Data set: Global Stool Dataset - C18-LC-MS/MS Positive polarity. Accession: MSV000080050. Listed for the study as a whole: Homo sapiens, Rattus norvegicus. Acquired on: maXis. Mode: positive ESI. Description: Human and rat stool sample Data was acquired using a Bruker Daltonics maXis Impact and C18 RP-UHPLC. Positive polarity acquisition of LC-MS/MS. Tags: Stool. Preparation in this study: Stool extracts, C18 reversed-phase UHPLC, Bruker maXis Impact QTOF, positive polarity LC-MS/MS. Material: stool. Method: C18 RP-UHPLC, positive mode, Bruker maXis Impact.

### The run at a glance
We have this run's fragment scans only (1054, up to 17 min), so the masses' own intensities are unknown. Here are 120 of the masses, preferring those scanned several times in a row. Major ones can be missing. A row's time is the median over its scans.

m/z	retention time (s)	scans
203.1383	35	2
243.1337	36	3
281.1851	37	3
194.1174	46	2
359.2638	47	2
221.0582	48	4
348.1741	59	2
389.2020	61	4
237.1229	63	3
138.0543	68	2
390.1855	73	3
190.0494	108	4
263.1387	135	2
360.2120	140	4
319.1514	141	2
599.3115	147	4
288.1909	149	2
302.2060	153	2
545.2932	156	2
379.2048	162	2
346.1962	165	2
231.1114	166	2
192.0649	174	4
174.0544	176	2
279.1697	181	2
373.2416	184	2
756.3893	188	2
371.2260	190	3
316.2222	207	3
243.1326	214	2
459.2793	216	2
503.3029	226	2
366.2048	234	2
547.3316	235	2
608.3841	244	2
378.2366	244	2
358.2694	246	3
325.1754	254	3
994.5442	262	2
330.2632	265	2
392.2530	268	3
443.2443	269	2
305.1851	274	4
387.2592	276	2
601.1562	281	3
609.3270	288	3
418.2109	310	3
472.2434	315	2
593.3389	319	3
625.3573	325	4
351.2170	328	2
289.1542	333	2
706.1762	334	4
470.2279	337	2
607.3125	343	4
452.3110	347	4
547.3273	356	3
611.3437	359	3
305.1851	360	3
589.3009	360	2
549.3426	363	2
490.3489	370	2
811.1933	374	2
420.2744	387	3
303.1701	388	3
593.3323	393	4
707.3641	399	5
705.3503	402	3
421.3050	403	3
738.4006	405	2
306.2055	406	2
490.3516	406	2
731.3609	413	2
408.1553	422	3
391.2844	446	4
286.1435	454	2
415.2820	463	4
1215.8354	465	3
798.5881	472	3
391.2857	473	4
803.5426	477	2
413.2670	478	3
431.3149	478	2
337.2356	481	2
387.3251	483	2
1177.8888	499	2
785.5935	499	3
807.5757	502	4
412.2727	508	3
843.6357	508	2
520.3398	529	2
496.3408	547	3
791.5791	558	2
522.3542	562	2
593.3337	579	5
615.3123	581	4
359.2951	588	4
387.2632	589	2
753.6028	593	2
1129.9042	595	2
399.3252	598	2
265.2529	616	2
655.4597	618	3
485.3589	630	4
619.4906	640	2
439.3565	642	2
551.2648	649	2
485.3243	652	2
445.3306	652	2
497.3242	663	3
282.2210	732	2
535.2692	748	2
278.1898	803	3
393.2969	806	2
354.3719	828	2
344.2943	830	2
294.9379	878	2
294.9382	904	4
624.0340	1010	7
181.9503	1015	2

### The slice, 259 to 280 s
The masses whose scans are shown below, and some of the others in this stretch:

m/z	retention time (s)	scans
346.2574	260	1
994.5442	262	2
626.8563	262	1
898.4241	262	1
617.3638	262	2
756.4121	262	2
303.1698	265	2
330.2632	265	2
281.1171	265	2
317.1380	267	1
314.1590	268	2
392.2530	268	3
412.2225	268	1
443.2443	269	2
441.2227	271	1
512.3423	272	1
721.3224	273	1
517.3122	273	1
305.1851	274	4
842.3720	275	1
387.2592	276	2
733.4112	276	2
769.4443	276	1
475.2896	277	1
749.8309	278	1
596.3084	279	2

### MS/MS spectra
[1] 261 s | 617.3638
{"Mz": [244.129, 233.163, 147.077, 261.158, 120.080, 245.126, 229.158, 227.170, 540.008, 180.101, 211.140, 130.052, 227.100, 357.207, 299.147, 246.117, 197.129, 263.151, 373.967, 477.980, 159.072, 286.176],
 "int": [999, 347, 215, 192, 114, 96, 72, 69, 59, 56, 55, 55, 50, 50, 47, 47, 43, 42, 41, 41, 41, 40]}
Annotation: Likely formula C31H48N6O7 ([M+H]+, ion C31H49N6O7+). Estimated probability 0.91.
Peaks: 120.080 C8H10N+ | 147.077 C5H11N2O3+ | 180.101 C10H14NO2+ | 211.140 C6H19N4O4+ | 229.158 C16H21O+ | 233.163 C14H21N2O+ | 244.129 C10H18N3O4+ | 261.158 C15H21N2O2+ | 299.147 C15H23O6+ | 357.207 C11H29N6O7+

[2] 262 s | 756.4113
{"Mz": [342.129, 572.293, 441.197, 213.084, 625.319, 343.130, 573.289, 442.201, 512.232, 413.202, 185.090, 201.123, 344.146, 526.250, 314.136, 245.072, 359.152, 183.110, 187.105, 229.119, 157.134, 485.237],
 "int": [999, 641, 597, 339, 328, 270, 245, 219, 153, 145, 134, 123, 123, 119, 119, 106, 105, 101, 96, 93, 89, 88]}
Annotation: Fragments with one fitting formula: 157.134 C8H17N2O+.

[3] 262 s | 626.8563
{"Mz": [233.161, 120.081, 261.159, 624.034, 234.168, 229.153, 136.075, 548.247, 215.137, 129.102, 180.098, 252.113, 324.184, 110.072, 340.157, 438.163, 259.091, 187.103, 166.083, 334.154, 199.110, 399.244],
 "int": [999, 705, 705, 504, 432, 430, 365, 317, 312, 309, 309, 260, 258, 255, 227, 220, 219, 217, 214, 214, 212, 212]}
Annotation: Fragments with one fitting formula: 129.102 C6H13N2O+, 120.081 C8H10N+. Possible markers: 120.081 (phenylalanine immonium).

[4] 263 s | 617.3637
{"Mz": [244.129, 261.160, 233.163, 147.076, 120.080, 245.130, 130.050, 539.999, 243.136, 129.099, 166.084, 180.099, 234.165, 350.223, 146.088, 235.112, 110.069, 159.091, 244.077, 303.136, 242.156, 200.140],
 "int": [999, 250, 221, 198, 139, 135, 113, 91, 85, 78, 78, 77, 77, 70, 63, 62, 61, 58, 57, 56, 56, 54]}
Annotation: Likely formula C31H48N6O7 ([M+H]+, ion C31H49N6O7+). This scan alone may not settle the call. Estimated probability 0.91.
Peaks: 120.080 C8H10N+ | 130.050 C5H8NO3+ | 147.076 C5H11N2O3+ | 159.091 C10H11N2+ | 200.140 C9H18N3O2+ | 233.163 C14H21N2O+ | 244.129 C10H18N3O4+ | 261.160 C15H21N2O2+ | 303.136 C21H19O2+

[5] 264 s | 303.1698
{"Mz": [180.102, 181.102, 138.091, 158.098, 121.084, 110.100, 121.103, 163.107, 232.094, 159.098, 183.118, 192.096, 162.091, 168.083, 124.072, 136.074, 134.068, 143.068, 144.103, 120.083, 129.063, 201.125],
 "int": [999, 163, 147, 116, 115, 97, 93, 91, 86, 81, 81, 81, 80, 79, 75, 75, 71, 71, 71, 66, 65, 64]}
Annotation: Likely formula C17H22N2O3 ([M+H]+, ion C17H23N2O3+). Estimated probability 0.77.
Peaks: 138.091 C8H12NO+ | 162.091 C10H12NO+ | 163.107 C6H15N2O3+ | 180.102 C10H14NO2+

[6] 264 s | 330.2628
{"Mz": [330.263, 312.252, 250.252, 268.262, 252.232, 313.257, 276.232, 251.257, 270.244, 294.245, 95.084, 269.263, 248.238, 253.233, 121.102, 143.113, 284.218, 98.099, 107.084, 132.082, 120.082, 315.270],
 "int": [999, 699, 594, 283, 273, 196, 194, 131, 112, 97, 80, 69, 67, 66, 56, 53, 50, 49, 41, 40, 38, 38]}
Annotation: Candidate ion formulas, none certain: C18H36NO4+ 0.96. The first would be C18H35NO4 as [M+H]+. Under C18H36NO4+: assigned ions: 312.252 C18H34NO3+, 276.232 C18H30NO+, 268.262 C17H34NO+, 252.232 C16H30NO+, 250.252 C17H32N+, 121.102 C9H13+, 107.084 C8H11+. Losses from the precursor: H2O to 312.252, 3 H2O to 276.232.

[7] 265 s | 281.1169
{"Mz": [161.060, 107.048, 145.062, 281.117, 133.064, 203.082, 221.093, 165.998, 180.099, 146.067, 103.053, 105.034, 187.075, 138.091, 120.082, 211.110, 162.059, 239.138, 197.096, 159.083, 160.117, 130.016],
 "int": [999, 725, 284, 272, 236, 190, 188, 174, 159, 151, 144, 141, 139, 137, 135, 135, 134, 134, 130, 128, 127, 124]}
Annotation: Not annotated.

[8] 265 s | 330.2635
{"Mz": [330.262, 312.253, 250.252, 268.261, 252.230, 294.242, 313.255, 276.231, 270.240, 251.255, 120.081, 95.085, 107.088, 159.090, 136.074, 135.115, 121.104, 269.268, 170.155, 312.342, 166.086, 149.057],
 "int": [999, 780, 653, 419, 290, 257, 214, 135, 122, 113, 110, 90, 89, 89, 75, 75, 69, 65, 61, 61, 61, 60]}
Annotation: Likely formula C18H35NO4 ([M+H]+, ion C18H36NO4+). Estimated probability 0.92.
Chance of each structure for C18H35NO4 [M+H]+: CC1NC(CCCCCCCCCC(O)CC(=O)O)CCC1O: 0.17 | CC(O)C1CCC(CCCCCCCCCC(O)CC(=O)O)N1: 0.03 | not listed: 0.80
Peaks: 95.085 C7H11+ | 120.081 C8H10N+ | 166.086 C9H12NO2+ | 250.252 C17H32N+ (CH4O4 lost) | 252.230 C16H30NO+ (C2H6O3 lost) | 270.240 C16H32NO2+ (C2H4O2 lost) | 276.231 C18H30NO+ (3 H2O lost) | 294.242 C18H32NO2+ (2 H2O lost) | 312.253 C18H34NO3+ (H2O lost) | 330.262 precursor

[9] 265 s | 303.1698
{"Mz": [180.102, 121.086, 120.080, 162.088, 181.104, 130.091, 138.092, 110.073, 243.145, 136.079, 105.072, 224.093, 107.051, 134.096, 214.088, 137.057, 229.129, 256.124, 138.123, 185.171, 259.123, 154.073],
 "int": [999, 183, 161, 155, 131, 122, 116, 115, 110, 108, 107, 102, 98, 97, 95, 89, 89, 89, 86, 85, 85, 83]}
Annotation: Likely formula C17H22N2O3 ([M+H]+, ion C17H23N2O3+). Estimated probability 0.82.
Peaks: 120.080 C8H10N+ | 121.086 C5H13O3+ | 134.096 C9H12N+ | 138.092 C8H12NO+ | 180.102 C10H14NO2+ | 224.093 C14H12N2O+•

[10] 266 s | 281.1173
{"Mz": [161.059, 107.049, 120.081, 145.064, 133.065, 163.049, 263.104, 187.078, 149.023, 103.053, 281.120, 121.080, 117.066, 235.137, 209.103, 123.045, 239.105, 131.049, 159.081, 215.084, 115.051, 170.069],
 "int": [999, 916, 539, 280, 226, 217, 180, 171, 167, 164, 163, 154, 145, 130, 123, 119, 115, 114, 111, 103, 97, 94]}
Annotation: Losses from the precursor: C2H2O to 239.105. Fragments with one fitting formula: 107.049 C7H7O+.

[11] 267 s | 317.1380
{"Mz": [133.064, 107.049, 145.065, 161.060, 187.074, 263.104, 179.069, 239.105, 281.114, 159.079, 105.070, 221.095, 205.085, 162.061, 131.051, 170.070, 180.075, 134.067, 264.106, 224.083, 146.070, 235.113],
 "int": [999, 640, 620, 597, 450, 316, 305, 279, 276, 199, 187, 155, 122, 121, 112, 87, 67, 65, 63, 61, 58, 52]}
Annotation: Ion formula C18H21O5+; adduct and structure open. Estimated probability 0.99.
Peaks: 105.070 C8H9+ | 107.049 C7H7O+ | 133.064 C9H9O+ | 145.065 C10H9O+ | 159.079 C11H11O+ | 161.060 C10H9O2+ | 179.069 C10H11O3+ | 187.074 C12H11O2+ | 205.085 C12H13O3+ | 221.095 C16H13O+ | 239.105 C16H15O2+ (C2H6O3 lost) | 263.104 C18H15O2+ (3 H2O lost)

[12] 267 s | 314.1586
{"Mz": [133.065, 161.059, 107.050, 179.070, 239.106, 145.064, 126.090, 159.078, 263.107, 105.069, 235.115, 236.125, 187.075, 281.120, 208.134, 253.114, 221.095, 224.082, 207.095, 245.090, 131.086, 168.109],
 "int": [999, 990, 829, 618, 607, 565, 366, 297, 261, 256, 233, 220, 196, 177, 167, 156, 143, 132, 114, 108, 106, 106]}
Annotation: Ion formula probably C15H24NO6+. Estimated probability 0.51.
Peaks: 105.069 C8H9+ | 107.050 C7H7O+ | 126.090 C7H12NO+ | 131.086 C10H11+ | 133.065 C9H9O+ | 145.064 C10H9O+ | 161.059 C10H9O2+ | 179.070 C10H11O3+ | 187.075 C12H11O2+ | 208.134 C12H18NO2+ | 224.082 C15H12O2+•

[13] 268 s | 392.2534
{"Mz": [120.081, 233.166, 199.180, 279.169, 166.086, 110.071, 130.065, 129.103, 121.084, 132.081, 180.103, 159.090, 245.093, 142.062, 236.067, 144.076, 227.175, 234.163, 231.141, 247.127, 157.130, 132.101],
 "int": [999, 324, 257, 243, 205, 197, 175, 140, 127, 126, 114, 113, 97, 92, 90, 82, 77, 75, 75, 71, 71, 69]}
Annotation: Ion formula probably C21H34N3O4+. Estimated probability 0.56.
Chance of each structure for C21H33N3O4 [M+H]+: Leu-Leu-Phe, CC(C)CC(N)C(=O)NC(CC(C)C)C(=O)NC(Cc1ccccc1)C(=O)O: 0.09 | Leu-Phe-Leu, CC(C)CC(N)C(=O)NC(Cc1ccccc1)C(=O)NC(CC(C)C)C(=O)O: 0.07 | Ile-Phe-Ile, CCC(C)C(N)C(=O)NC(Cc1ccccc1)C(=O)NC(C(=O)O)C(C)CC: 0.05 | Ile-Phe-Leu, CCC(C)C(N)C(=O)NC(Cc1ccccc1)C(=O)NC(CC(C)C)C(=O)O: 0.05 | Phe-Leu-Ile, CCC(C)C(NC(=O)C(CC(C)C)NC(=O)C(N)Cc1ccccc1)C(=O)O: 0.04 | not listed: 0.70
Peaks: 110.071 C5H8N3+ | 120.081 C8H10N+ | 130.065 C9H8N+ | 132.081 C9H10N+ | 132.101 C6H14NO2+ | 144.076 C5H10N3O2+ | 159.090 C10H11N2+ | 166.086 C9H12NO2+ | 199.180 C11H23N2O+ | 227.175 C12H23N2O2+ | 279.169 C15H23N2O3+

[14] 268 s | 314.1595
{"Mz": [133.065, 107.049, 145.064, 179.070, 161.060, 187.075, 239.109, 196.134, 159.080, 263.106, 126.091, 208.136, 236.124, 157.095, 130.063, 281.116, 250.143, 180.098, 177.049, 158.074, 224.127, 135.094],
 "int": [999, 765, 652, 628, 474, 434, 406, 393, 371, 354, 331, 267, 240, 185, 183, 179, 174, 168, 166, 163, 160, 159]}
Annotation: Ion formula C15H24NO6+; adduct and structure open. Estimated probability 0.90.
Peaks: 107.049 C7H7O+ | 126.091 C7H12NO+ | 133.065 C9H9O+ | 145.064 C10H9O+ | 159.080 C11H11O+ | 161.060 C10H9O2+ | 179.070 C10H11O3+ | 187.075 C12H11O2+ | 224.127 C12H18NO3+ (C3H6O3 lost) | 250.143 C14H20NO3+ (CH2O2 + H2O lost)

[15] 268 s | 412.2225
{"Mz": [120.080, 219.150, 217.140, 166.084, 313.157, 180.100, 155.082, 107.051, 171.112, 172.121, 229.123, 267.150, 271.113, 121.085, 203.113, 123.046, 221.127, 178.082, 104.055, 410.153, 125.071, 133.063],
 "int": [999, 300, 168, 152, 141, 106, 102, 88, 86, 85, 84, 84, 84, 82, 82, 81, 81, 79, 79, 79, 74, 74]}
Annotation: [M+H]+ of C23H29N3O4; a weak lead is Val-Phe-Phe, CC(C)C(N)C(=O)NC(Cc1ccccc1)C(=O)NC(Cc1ccccc1)C(=O)O or something close to it. Estimated probability 0.50.
Chance of each structure for C23H29N3O4 [M+H]+: Val-Phe-Phe, CC(C)C(N)C(=O)NC(Cc1ccccc1)C(=O)NC(Cc1ccccc1)C(=O)O: 0.40 | Phe-Phe-Val, CC(C)C(NC(=O)C(Cc1ccccc1)NC(=O)C(N)Cc1ccccc1)C(=O)O: 0.08 | Phe-Val-Phe, CC(C)C(NC(=O)C(N)Cc1ccccc1)C(=O)NC(Cc1ccccc1)C(=O)O: 0.07 | CC(C)(C)OC(=O)NC(Cc1ccccc1)C(=O)NC(Cc1ccccc1)C(N)=O: 0.03 | not listed: 0.42
Peaks: 120.080 C8H10N+ | 125.071 C6H9N2O+ | 155.082 C7H11N2O2+ | 171.112 C8H15N2O2+ | 178.082 C5H12N3O4+ | 180.100 C10H14NO2+ | 221.127 C12H17N2O2+ | 313.157 C21H19N3+•

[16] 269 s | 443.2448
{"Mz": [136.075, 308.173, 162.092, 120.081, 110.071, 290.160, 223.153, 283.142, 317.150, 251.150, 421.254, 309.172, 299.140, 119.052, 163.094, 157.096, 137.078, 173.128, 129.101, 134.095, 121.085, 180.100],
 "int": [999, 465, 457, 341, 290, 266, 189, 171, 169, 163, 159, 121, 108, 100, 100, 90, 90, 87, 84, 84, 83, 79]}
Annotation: Fragments with one fitting formula: 120.081 C8H10N+. Possible markers: 120.081 (phenylalanine immonium).

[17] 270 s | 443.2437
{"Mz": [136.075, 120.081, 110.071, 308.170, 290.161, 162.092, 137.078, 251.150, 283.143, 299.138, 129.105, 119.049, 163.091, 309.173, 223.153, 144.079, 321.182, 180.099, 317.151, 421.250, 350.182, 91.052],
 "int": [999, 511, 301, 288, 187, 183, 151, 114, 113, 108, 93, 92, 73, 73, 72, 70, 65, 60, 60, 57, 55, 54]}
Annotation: Fragments with one fitting formula: 120.081 C8H10N+, 110.071 C5H8N3+. Possible markers: 120.081 (phenylalanine immonium), 110.071 (histidine immonium).

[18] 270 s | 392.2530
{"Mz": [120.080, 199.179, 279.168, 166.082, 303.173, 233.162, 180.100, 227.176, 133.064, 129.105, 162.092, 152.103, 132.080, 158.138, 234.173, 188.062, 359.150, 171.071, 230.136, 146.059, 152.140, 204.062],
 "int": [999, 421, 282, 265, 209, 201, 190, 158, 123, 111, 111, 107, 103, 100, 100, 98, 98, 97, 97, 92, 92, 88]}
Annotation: Ion formula probably C21H34N3O4+. Estimated probability 0.59.
Chance of each structure for C21H33N3O4 [M+H]+: Leu-Phe-Leu, CC(C)CC(N)C(=O)NC(Cc1ccccc1)C(=O)NC(CC(C)C)C(=O)O: 0.06 | Leu-Leu-Phe, CC(C)CC(N)C(=O)NC(CC(C)C)C(=O)NC(Cc1ccccc1)C(=O)O: 0.05 | Phe-Leu-Leu, CC(C)CC(NC(=O)C(CC(C)C)NC(=O)C(N)Cc1ccccc1)C(=O)O: 0.05 | Phe-Leu-Ile, CCC(C)C(NC(=O)C(CC(C)C)NC(=O)C(N)Cc1ccccc1)C(=O)O: 0.05 | Phe-Ile-Ile, CCC(C)C(NC(=O)C(NC(=O)C(N)Cc1ccccc1)C(C)CC)C(=O)O: 0.04 | not listed: 0.75
Peaks: 120.080 C8H10N+ | 132.080 C9H10N+ | 133.064 C9H9O+ | 146.059 C9H8NO+ | 152.103 C4H14N3O3+ | 166.082 C4H12N3O4+ | 199.179 C11H23N2O+ | 227.176 C12H23N2O2+ | 279.168 C15H23N2O3+

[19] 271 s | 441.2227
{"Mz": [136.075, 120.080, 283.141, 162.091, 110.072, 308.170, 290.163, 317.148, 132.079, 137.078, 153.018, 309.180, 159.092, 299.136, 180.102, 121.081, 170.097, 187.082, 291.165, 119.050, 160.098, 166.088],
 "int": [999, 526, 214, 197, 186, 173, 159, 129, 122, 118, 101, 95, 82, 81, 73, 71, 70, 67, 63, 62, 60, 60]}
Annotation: Fragments with one fitting formula: 132.079 C9H10N+, 120.080 C8H10N+. Possible markers: 120.080 (phenylalanine immonium).

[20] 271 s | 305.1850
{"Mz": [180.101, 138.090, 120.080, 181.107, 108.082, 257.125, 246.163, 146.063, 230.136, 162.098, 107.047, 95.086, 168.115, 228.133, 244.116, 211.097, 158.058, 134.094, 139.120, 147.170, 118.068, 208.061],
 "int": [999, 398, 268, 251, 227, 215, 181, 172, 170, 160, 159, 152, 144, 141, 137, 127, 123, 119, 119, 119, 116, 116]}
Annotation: Ion formula C17H25N2O3+; adduct and structure open. This scan alone may not settle the call.

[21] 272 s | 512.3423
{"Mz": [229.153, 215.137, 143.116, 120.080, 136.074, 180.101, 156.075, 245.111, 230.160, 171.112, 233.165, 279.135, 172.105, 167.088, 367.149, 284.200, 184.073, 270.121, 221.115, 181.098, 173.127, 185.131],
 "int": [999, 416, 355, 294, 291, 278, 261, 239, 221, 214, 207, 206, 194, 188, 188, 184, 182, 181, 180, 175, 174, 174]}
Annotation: Fragments with one fitting formula: 120.080 C8H10N+. Possible markers: 120.080 (phenylalanine immonium).

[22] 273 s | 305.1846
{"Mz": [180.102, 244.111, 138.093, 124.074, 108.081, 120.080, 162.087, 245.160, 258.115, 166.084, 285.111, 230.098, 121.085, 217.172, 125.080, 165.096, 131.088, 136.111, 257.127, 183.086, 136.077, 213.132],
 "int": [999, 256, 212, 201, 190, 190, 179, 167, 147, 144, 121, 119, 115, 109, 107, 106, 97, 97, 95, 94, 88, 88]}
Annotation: Ion formula C17H25N2O3+; adduct and structure open. This scan alone may not settle the call.

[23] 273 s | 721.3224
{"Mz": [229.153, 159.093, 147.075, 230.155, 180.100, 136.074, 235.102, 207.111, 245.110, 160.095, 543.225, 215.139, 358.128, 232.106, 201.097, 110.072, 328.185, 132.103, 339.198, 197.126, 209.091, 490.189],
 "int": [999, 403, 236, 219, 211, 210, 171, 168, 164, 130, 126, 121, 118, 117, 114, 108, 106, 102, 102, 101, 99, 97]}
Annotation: Unassigned.

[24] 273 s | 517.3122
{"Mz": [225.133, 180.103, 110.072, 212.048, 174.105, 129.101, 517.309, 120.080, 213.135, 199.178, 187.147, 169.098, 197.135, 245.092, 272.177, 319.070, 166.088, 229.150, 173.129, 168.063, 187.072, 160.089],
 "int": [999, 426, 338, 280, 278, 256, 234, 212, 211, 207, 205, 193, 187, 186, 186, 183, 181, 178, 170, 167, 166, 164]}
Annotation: Fragments with one fitting formula: 120.080 C8H10N+. Possible markers: 120.080 (phenylalanine immonium).

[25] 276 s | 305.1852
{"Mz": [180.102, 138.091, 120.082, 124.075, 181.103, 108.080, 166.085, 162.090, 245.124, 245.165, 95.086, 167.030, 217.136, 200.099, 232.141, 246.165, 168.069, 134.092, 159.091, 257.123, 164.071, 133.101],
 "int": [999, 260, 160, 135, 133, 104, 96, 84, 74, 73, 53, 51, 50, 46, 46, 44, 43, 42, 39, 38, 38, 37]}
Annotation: Ion formula probably C17H25N2O3+. This scan alone may not settle the call. Estimated probability 0.74.
Peaks: 95.086 C7H11+ | 108.080 C7H10N+ | 124.075 C7H10NO+ | 138.091 C8H12NO+ | 180.102 C10H14NO2+ | 245.165 C15H21N2O+ (C2H4O2 lost)

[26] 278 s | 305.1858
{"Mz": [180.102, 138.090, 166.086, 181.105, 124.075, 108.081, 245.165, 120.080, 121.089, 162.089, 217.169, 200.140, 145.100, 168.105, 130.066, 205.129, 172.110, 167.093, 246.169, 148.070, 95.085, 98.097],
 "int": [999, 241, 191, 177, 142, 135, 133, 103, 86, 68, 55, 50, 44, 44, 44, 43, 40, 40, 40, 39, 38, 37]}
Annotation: Ion formula C17H25N2O3+; adduct and structure open. Estimated probability 0.98.
Peaks: 108.081 C7H10N+ | 120.080 C8H10N+ | 124.075 C7H10NO+ | 138.090 C8H12NO+ | 145.100 C11H13+ | 166.086 C9H12NO2+ | 180.102 C10H14NO2+ | 217.169 C14H21N2+ (C3H4O3 lost) | 245.165 C15H21N2O+ (C2H4O2 lost)

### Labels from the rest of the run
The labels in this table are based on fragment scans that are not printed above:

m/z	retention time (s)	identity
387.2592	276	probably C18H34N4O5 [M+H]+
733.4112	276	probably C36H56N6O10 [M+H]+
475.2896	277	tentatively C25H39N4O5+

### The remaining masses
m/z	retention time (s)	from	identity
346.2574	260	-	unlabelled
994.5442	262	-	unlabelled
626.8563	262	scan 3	unlabelled
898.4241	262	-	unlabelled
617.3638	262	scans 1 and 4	probably C31H48N6O7 [M+H]+
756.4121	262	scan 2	unlabelled
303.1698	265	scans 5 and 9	probably C17H22N2O3 [M+H]+
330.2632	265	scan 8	probably C18H35NO4 [M+H]+
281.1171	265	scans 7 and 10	unlabelled
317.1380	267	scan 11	C18H21O5+
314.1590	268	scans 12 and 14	tentatively C15H24NO6+
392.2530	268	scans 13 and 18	tentatively C21H34N3O4+
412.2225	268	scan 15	tentatively Val-Phe-Phe or an isomer, C23H29N3O4 [M+H]+
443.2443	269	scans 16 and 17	unlabelled
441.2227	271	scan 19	unlabelled
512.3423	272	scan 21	unlabelled
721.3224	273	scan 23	unlabelled
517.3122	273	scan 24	unlabelled
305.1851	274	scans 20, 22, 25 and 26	probably C17H25N2O3+
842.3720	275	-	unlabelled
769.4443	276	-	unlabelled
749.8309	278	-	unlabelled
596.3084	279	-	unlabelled